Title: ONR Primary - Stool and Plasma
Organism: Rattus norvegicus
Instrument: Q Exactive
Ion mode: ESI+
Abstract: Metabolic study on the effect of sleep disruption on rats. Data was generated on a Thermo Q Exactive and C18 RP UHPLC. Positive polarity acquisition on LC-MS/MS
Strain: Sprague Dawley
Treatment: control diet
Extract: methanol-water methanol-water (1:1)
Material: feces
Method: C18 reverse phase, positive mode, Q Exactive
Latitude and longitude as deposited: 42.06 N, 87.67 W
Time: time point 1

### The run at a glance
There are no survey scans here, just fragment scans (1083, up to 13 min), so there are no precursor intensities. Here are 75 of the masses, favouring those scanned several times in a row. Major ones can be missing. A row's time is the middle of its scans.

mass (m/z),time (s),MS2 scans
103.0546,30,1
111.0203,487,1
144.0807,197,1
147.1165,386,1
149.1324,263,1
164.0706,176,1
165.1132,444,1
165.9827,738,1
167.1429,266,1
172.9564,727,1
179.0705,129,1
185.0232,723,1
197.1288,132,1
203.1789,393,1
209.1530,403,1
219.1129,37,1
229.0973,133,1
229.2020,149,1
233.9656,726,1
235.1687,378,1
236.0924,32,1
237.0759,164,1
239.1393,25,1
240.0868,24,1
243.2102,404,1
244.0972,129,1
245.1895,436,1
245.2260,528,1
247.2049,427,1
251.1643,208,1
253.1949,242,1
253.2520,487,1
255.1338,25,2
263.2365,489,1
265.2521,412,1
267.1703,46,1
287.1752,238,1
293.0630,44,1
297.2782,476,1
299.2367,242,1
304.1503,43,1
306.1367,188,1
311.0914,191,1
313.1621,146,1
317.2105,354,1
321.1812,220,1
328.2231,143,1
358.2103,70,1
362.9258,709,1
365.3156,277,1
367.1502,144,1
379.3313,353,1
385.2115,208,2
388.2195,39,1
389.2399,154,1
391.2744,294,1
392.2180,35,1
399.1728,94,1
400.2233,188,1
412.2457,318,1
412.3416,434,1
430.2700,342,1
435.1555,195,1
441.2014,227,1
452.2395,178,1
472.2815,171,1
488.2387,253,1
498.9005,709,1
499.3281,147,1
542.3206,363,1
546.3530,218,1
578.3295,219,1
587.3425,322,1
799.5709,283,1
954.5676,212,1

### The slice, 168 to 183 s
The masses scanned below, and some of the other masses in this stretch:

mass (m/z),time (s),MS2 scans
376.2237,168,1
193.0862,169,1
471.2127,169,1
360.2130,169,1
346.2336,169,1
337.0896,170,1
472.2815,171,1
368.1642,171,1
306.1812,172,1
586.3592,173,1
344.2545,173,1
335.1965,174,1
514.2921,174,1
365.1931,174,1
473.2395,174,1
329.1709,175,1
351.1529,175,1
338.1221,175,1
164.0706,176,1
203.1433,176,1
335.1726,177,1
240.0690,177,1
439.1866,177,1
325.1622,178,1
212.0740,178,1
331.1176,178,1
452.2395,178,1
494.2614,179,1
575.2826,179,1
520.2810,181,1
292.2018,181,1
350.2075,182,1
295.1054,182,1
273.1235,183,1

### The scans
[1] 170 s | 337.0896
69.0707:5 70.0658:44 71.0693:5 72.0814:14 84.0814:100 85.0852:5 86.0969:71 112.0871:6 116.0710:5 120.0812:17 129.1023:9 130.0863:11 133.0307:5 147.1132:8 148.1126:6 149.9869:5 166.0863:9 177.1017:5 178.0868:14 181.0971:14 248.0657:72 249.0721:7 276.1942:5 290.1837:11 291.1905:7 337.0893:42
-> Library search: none. No formula scored well. Small ions: 147.1132 C6H15N2O2+, 130.0863 C6H12NO2+, 120.0812 C8H10N+, 116.0710 C5H10NO2+, 112.0871 C5H10N3+, 86.0969 C5H12N+, 84.0814 C5H10N+, 72.0814 C4H10N+, 70.0658 C4H8N+, 69.0707 C5H9+. Commonly read as 120.0812 (phenylalanine immonium), 86.0969 (leucine or isoleucine immonium), 84.0814 (lysine or pipecolate immonium), though other structures fit.

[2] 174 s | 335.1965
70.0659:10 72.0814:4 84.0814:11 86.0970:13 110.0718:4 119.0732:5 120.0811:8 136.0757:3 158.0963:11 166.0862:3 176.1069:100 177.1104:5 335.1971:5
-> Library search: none. Tentative formulas, best first: C18H27N2O4+ 0.51. If right, neutral C18H26N2O4, [M+H]+. Assuming C18H27N2O4+: assigned ions: 176.1069 C11H14NO+, 158.0963 C11H12N+, 120.0811 C8H10N+, 86.0970 C5H12N+, 84.0814 C5H10N+, 72.0814 C4H10N+, 70.0659 C4H8N+.

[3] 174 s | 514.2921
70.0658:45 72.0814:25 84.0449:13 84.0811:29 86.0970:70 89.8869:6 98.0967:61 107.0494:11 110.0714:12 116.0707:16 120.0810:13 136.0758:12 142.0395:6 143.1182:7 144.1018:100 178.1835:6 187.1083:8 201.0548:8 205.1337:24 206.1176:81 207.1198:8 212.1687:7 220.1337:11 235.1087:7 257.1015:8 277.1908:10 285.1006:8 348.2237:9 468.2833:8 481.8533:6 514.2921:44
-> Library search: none. Tentative formulas, best first: C28H40N3O6+ 0.20; C25H44N3O6S+ 0.10. Small ions: 143.1182 C7H15N2O+, 120.0810 C8H10N+, 116.0707 C5H10NO2+, 110.0714 C5H8N3+, 107.0494 C7H7O+, 98.0967 C6H12N+, 86.0970 C5H12N+, 84.0811 C5H10N+, 84.0449 C4H6NO+, 72.0814 C4H10N+, 70.0658 C4H8N+. Commonly read as 86.0970 (leucine or isoleucine immonium), 84.0811 (lysine or pipecolate immonium), 70.0658 (proline immonium), though other structures fit.

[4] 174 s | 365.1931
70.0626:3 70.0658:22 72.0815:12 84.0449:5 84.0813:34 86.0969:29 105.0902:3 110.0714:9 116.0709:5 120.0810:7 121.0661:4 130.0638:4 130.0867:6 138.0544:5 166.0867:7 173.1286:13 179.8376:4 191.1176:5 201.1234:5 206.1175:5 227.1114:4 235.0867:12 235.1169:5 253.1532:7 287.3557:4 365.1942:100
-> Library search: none. Tentative formulas, best first: C16H25N6O4+ 0.11. Small ions: 130.0867 C6H12NO2+, 120.0810 C8H10N+, 116.0709 C5H10NO2+, 110.0714 C5H8N3+, 86.0969 C5H12N+, 84.0813 C5H10N+, 84.0449 C4H6NO+, 72.0815 C4H10N+, 70.0658 C4H8N+. Commonly read as 120.0810 (phenylalanine immonium), 110.0714 (histidine immonium), 86.0969 (leucine or isoleucine immonium), though other structures fit.

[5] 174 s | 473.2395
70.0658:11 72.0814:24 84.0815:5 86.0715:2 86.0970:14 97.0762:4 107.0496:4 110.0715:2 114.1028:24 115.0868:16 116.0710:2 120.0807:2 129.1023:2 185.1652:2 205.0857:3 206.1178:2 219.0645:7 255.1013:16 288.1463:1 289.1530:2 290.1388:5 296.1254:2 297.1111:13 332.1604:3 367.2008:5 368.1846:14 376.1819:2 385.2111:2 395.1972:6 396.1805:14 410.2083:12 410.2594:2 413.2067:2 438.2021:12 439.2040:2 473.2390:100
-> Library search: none. No formula scored well. Small ions: 120.0807 C8H10N+, 116.0710 C5H10NO2+, 115.0868 C5H11N2O+, 114.1028 C5H12N3+, 110.0715 C5H8N3+, 107.0496 C7H7O+, 97.0762 C5H9N2+, 86.0970 C5H12N+, 86.0715 C3H8N3+, 84.0815 C5H10N+, 72.0814 C4H10N+, 70.0658 C4H8N+. Commonly read as 86.0970 (leucine or isoleucine immonium), 84.0815 (lysine or pipecolate immonium), 70.0658 (proline immonium), though other structures fit.

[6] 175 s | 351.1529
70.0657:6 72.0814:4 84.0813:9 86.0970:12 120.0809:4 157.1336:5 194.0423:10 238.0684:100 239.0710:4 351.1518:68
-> Likely formula C15H24N2O6 ([M+Na]+, ion C15H24N2NaO6+). (p = 0.82). Class: Carboxylic acids and derivatives. This ion alone may not settle the call.
Peak formulas, by exact mass: m/z 351.1518 C15H24N2NaO6+ (precursor); m/z 238.0684 C9H13NNaO5+ (C6H11NO lost); m/z 194.0423 C7H9NNaO4+ (C8H15NO2 lost); m/z 157.1336 C8H17N2O+ (C7H7NaO5 lost); m/z 120.0809 C8H10N+; m/z 86.0970 C5H12N+; m/z 84.0813 C5H10N+; m/z 72.0814 C4H10N+; m/z 70.0657 C4H8N+

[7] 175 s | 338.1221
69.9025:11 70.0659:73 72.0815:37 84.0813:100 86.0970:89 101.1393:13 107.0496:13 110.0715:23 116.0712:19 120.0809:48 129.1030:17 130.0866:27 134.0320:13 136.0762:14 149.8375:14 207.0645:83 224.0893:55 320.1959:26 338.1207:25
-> Tentative composition C16H20NO7+. The call may need more than this one scan. (p = 0.60).
Ranked candidates for C16H19NO7 [M+H]+: 1-DL-(Indole-3-acetyl)-myo-inositol, O=C(Cc1c[nH]c2ccccc12)OC1C(O)C(O)C(O)C(O)C1O, p=0.15; Iaa-glucose, O=C(Cc1c[nH]c2ccccc12)OC1OC(CO)C(O)C(O)C1O, p=0.06; none of these, p=0.79
Peak formulas, by exact mass: m/z 338.1207 C16H20NO7+ (precursor); m/z 136.0762 C8H10NO+; m/z 130.0866 C6H12NO2+; m/z 120.0809 C8H10N+; m/z 116.0712 C5H10NO2+; m/z 107.0496 C7H7O+; m/z 86.0970 C5H12N+; m/z 84.0813 C5H10N+; m/z 72.0815 C4H10N+; m/z 70.0659 C4H8N+

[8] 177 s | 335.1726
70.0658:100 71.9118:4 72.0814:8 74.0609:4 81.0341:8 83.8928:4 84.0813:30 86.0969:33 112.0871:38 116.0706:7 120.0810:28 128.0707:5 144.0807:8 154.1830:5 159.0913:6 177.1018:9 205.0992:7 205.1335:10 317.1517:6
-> Tentative composition C16H23N4O4+. (p = 0.66).
Peak formulas, by exact mass: m/z 205.1335 C12H17N2O+ (C4H6N2O3 lost); m/z 177.1018 C10H13N2O+ (C6H10N2O3 lost); m/z 159.0913 C10H11N2+ (C6H12N2O4 lost); m/z 144.0807 C10H10N+ (C6H13N3O4 lost); m/z 128.0707 C6H10NO2+; m/z 120.0810 C8H10N+; m/z 116.0706 C5H10NO2+; m/z 112.0871 C5H10N3+; m/z 86.0969 C5H12N+; m/z 84.0813 C5H10N+; m/z 81.0341 C5H5O+; m/z 74.0609 C3H8NO+; m/z 72.0814 C4H10N+; m/z 70.0658 C4H8N+

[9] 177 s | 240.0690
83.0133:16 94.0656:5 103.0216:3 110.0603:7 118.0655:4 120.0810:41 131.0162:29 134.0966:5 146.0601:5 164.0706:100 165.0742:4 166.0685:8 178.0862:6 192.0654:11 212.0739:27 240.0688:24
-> Tentative composition C11H14NO3S+. (p = 0.58).
Ranked candidates for C11H13NO3S [M+H]+: CSCCC1C(=O)OCc2ccc(C=O)n21, p=0.10; none of these, p=0.90
Peak formulas, by exact mass: m/z 240.0688 C11H14NO3S+ (precursor); m/z 212.0739 C10H14NO2S+ (CO lost); m/z 192.0654 C10H10NO3+ (CH4S lost); m/z 178.0862 C10H12NO2+ (CH2OS lost); m/z 166.0685 C9H12NS+ (C2H2O3 lost); m/z 164.0706 C9H10NO2+ (C2H4OS lost); m/z 146.0601 C9H8NO+ (C2H6O2S lost); m/z 134.0966 C9H12N+ (C2H2O3S lost); m/z 131.0162 C5H7O2S+ (C6H7NO lost); m/z 120.0810 C8H10N+ (C3H4O3S lost); m/z 118.0655 C8H8N+ (C3H6O3S lost); m/z 110.0603 C6H8NO+ (C5H6O2S lost); m/z 94.0656 C6H8N+ (C5H6O3S lost); m/z 83.0133 C4H3O2+ (C7H11NOS lost)

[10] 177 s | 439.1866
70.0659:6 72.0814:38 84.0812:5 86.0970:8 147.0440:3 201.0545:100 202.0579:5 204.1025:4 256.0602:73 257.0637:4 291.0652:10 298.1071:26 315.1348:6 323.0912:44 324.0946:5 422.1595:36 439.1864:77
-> Likely formula C24H26N2O6 ([M+H]+, ion C24H27N2O6+). (p = 0.87).
Peak formulas, by exact mass: m/z 439.1864 C24H27N2O6+ (precursor); m/z 422.1595 C24H24NO6+ (NH3 lost); m/z 323.0912 C19H15O5+ (C5H12N2O lost); m/z 315.1348 C17H19N2O4+ (C7H8O2 lost); m/z 298.1071 C17H16NO4+ (C7H11NO2 lost); m/z 291.0652 C18H11O4+ (C6H16N2O2 lost); m/z 256.0602 C14H10NO4+ (C10H17NO2 lost); m/z 201.0545 C12H9O3+; m/z 86.0970 C5H12N+; m/z 84.0812 C5H10N+; m/z 72.0814 C4H10N+; m/z 70.0659 C4H8N+

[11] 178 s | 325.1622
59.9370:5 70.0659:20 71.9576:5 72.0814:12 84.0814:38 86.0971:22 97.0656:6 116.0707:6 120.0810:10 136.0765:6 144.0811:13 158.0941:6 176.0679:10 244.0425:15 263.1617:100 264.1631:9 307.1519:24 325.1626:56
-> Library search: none. No formula scored well. Losses from the precursor: H2O to 307.1519. Small ions: 144.0811 C10H10N+, 120.0810 C8H10N+, 116.0707 C5H10NO2+, 97.0656 C6H9O+, 86.0971 C5H12N+, 84.0814 C5H10N+, 72.0814 C4H10N+, 70.0659 C4H8N+. Commonly read as 86.0971 (leucine or isoleucine immonium), 84.0814 (lysine or pipecolate immonium), 70.0659 (proline immonium), though other structures fit.

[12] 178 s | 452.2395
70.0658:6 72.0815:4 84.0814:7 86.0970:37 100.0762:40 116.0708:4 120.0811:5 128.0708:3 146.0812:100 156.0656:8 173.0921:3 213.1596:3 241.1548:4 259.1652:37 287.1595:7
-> Likely formula C22H33N3O7 ([M+H]+, ion C22H34N3O7+). (p = 0.90). Class: Carboxylic acids and derivatives.
Peak formulas, by exact mass: m/z 287.1595 C13H23N2O5+ (C9H11NO2 lost); m/z 259.1652 C12H23N2O4+ (C10H11NO3 lost); m/z 156.0656 C7H10NO3+; m/z 146.0812 C6H12NO3+; m/z 120.0811 C8H10N+; m/z 100.0762 C5H10NO+; m/z 86.0970 C5H12N+; m/z 84.0814 C5H10N+; m/z 72.0815 C4H10N+; m/z 70.0658 C4H8N+

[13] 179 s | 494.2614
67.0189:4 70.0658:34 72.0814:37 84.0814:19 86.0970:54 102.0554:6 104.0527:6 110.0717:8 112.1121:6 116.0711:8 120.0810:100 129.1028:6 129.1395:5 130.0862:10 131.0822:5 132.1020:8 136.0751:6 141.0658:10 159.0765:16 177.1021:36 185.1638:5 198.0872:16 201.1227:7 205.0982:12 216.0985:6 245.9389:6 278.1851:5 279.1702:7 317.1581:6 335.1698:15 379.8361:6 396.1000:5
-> Tentative composition C23H36N5O7+. (p = 0.69).
Peak formulas, by exact mass: m/z 279.1702 C15H23N2O3+; m/z 216.0985 C8H14N3O4+; m/z 205.0982 C11H13N2O2+; m/z 198.0872 C8H12N3O3+; m/z 177.1021 C10H13N2O+; m/z 159.0765 C6H11N2O3+; m/z 141.0658 C6H9N2O2+; m/z 136.0751 C8H10NO+; m/z 132.1020 C6H14NO2+; m/z 131.0822 C5H11N2O2+; m/z 130.0862 C6H12NO2+; m/z 129.1395 C7H17N2+; m/z 129.1028 C6H13N2O+; m/z 120.0810 C8H10N+; m/z 116.0711 C5H10NO2+; m/z 112.1121 C7H14N+; m/z 110.0717 C5H8N3+; m/z 102.0554 C4H8NO2+; m/z 86.0970 C5H12N+; m/z 84.0814 C5H10N+; m/z 72.0814 C4H10N+; m/z 70.0658 C4H8N+; m/z 67.0189 C4H3O+

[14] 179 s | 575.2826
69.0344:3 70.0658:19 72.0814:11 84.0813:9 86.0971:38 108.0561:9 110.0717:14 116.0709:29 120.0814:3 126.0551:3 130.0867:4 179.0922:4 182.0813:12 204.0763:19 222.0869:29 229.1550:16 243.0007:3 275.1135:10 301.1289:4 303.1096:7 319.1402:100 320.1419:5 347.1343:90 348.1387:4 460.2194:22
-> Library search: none. No formula scored well. Small ions: 116.0709 C5H10NO2+, 86.0971 C5H12N+, 84.0813 C5H10N+, 72.0814 C4H10N+, 70.0658 C4H8N+. Commonly read as 86.0971 (leucine or isoleucine immonium), 70.0658 (proline immonium), though other structures fit.

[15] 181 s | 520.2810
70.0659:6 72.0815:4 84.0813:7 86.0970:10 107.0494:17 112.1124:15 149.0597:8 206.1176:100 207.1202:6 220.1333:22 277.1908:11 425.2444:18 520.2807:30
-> Likely formula C22H41N5O7S ([M+H]+, ion C22H42N5O7S+). This scan alone may not settle the call. (p = 0.84).
Peak formulas, by exact mass: m/z 520.2807 C22H42N5O7S+ (precursor); m/z 425.2444 C17H37N4O6S+ (C5H5NO lost); m/z 277.1908 C16H25N2O2+; m/z 220.1333 C13H18NO2+; m/z 206.1176 C12H16NO2+; m/z 149.0597 C9H9O2+; m/z 112.1124 C7H14N+; m/z 107.0494 C7H7O+; m/z 86.0970 C5H12N+; m/z 84.0813 C5H10N+; m/z 70.0659 C4H8N+

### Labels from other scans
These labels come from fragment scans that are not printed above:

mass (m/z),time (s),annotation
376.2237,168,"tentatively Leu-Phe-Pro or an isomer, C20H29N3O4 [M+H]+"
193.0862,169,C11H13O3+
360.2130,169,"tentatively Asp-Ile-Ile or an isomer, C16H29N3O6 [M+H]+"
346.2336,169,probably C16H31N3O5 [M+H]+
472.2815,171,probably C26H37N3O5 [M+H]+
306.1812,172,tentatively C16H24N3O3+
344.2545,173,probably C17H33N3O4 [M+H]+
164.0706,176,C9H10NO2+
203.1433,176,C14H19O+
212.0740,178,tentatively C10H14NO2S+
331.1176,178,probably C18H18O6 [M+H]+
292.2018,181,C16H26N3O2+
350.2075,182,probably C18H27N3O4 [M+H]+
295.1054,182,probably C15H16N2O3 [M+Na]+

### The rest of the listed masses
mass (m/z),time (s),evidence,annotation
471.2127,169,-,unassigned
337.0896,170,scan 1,unassigned
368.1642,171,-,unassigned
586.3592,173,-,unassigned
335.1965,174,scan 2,unassigned
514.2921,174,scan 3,unassigned
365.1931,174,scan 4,unassigned
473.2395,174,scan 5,unassigned
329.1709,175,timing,probably [M+H]+ of the molecule that gives 351.1529 (C15H24N2O6)
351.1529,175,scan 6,probably C15H24N2O6 [M+Na]+
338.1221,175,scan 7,tentatively C16H20NO7+
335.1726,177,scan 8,tentatively C16H23N4O4+
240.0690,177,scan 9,tentatively C11H14NO3S+
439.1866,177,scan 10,probably C24H26N2O6 [M+H]+
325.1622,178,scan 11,unassigned
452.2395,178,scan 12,probably C22H33N3O7 [M+H]+
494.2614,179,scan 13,tentatively C23H36N5O7+
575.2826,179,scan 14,unassigned
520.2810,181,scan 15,probably C22H41N5O7S [M+H]+
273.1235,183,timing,probably [M+H]+ of the molecule that gives 295.1054 (C15H16N2O3)

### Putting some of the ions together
- At 175 s, 2 masses probably come from one molecule, C15H24N2O6: 351.1529 [M+Na]+ and 329.1709 [M+H]+.
- At 182 s, 2 masses probably come from one molecule, C15H16N2O3: 295.1054 [M+Na]+ and 273.1235 [M+H]+.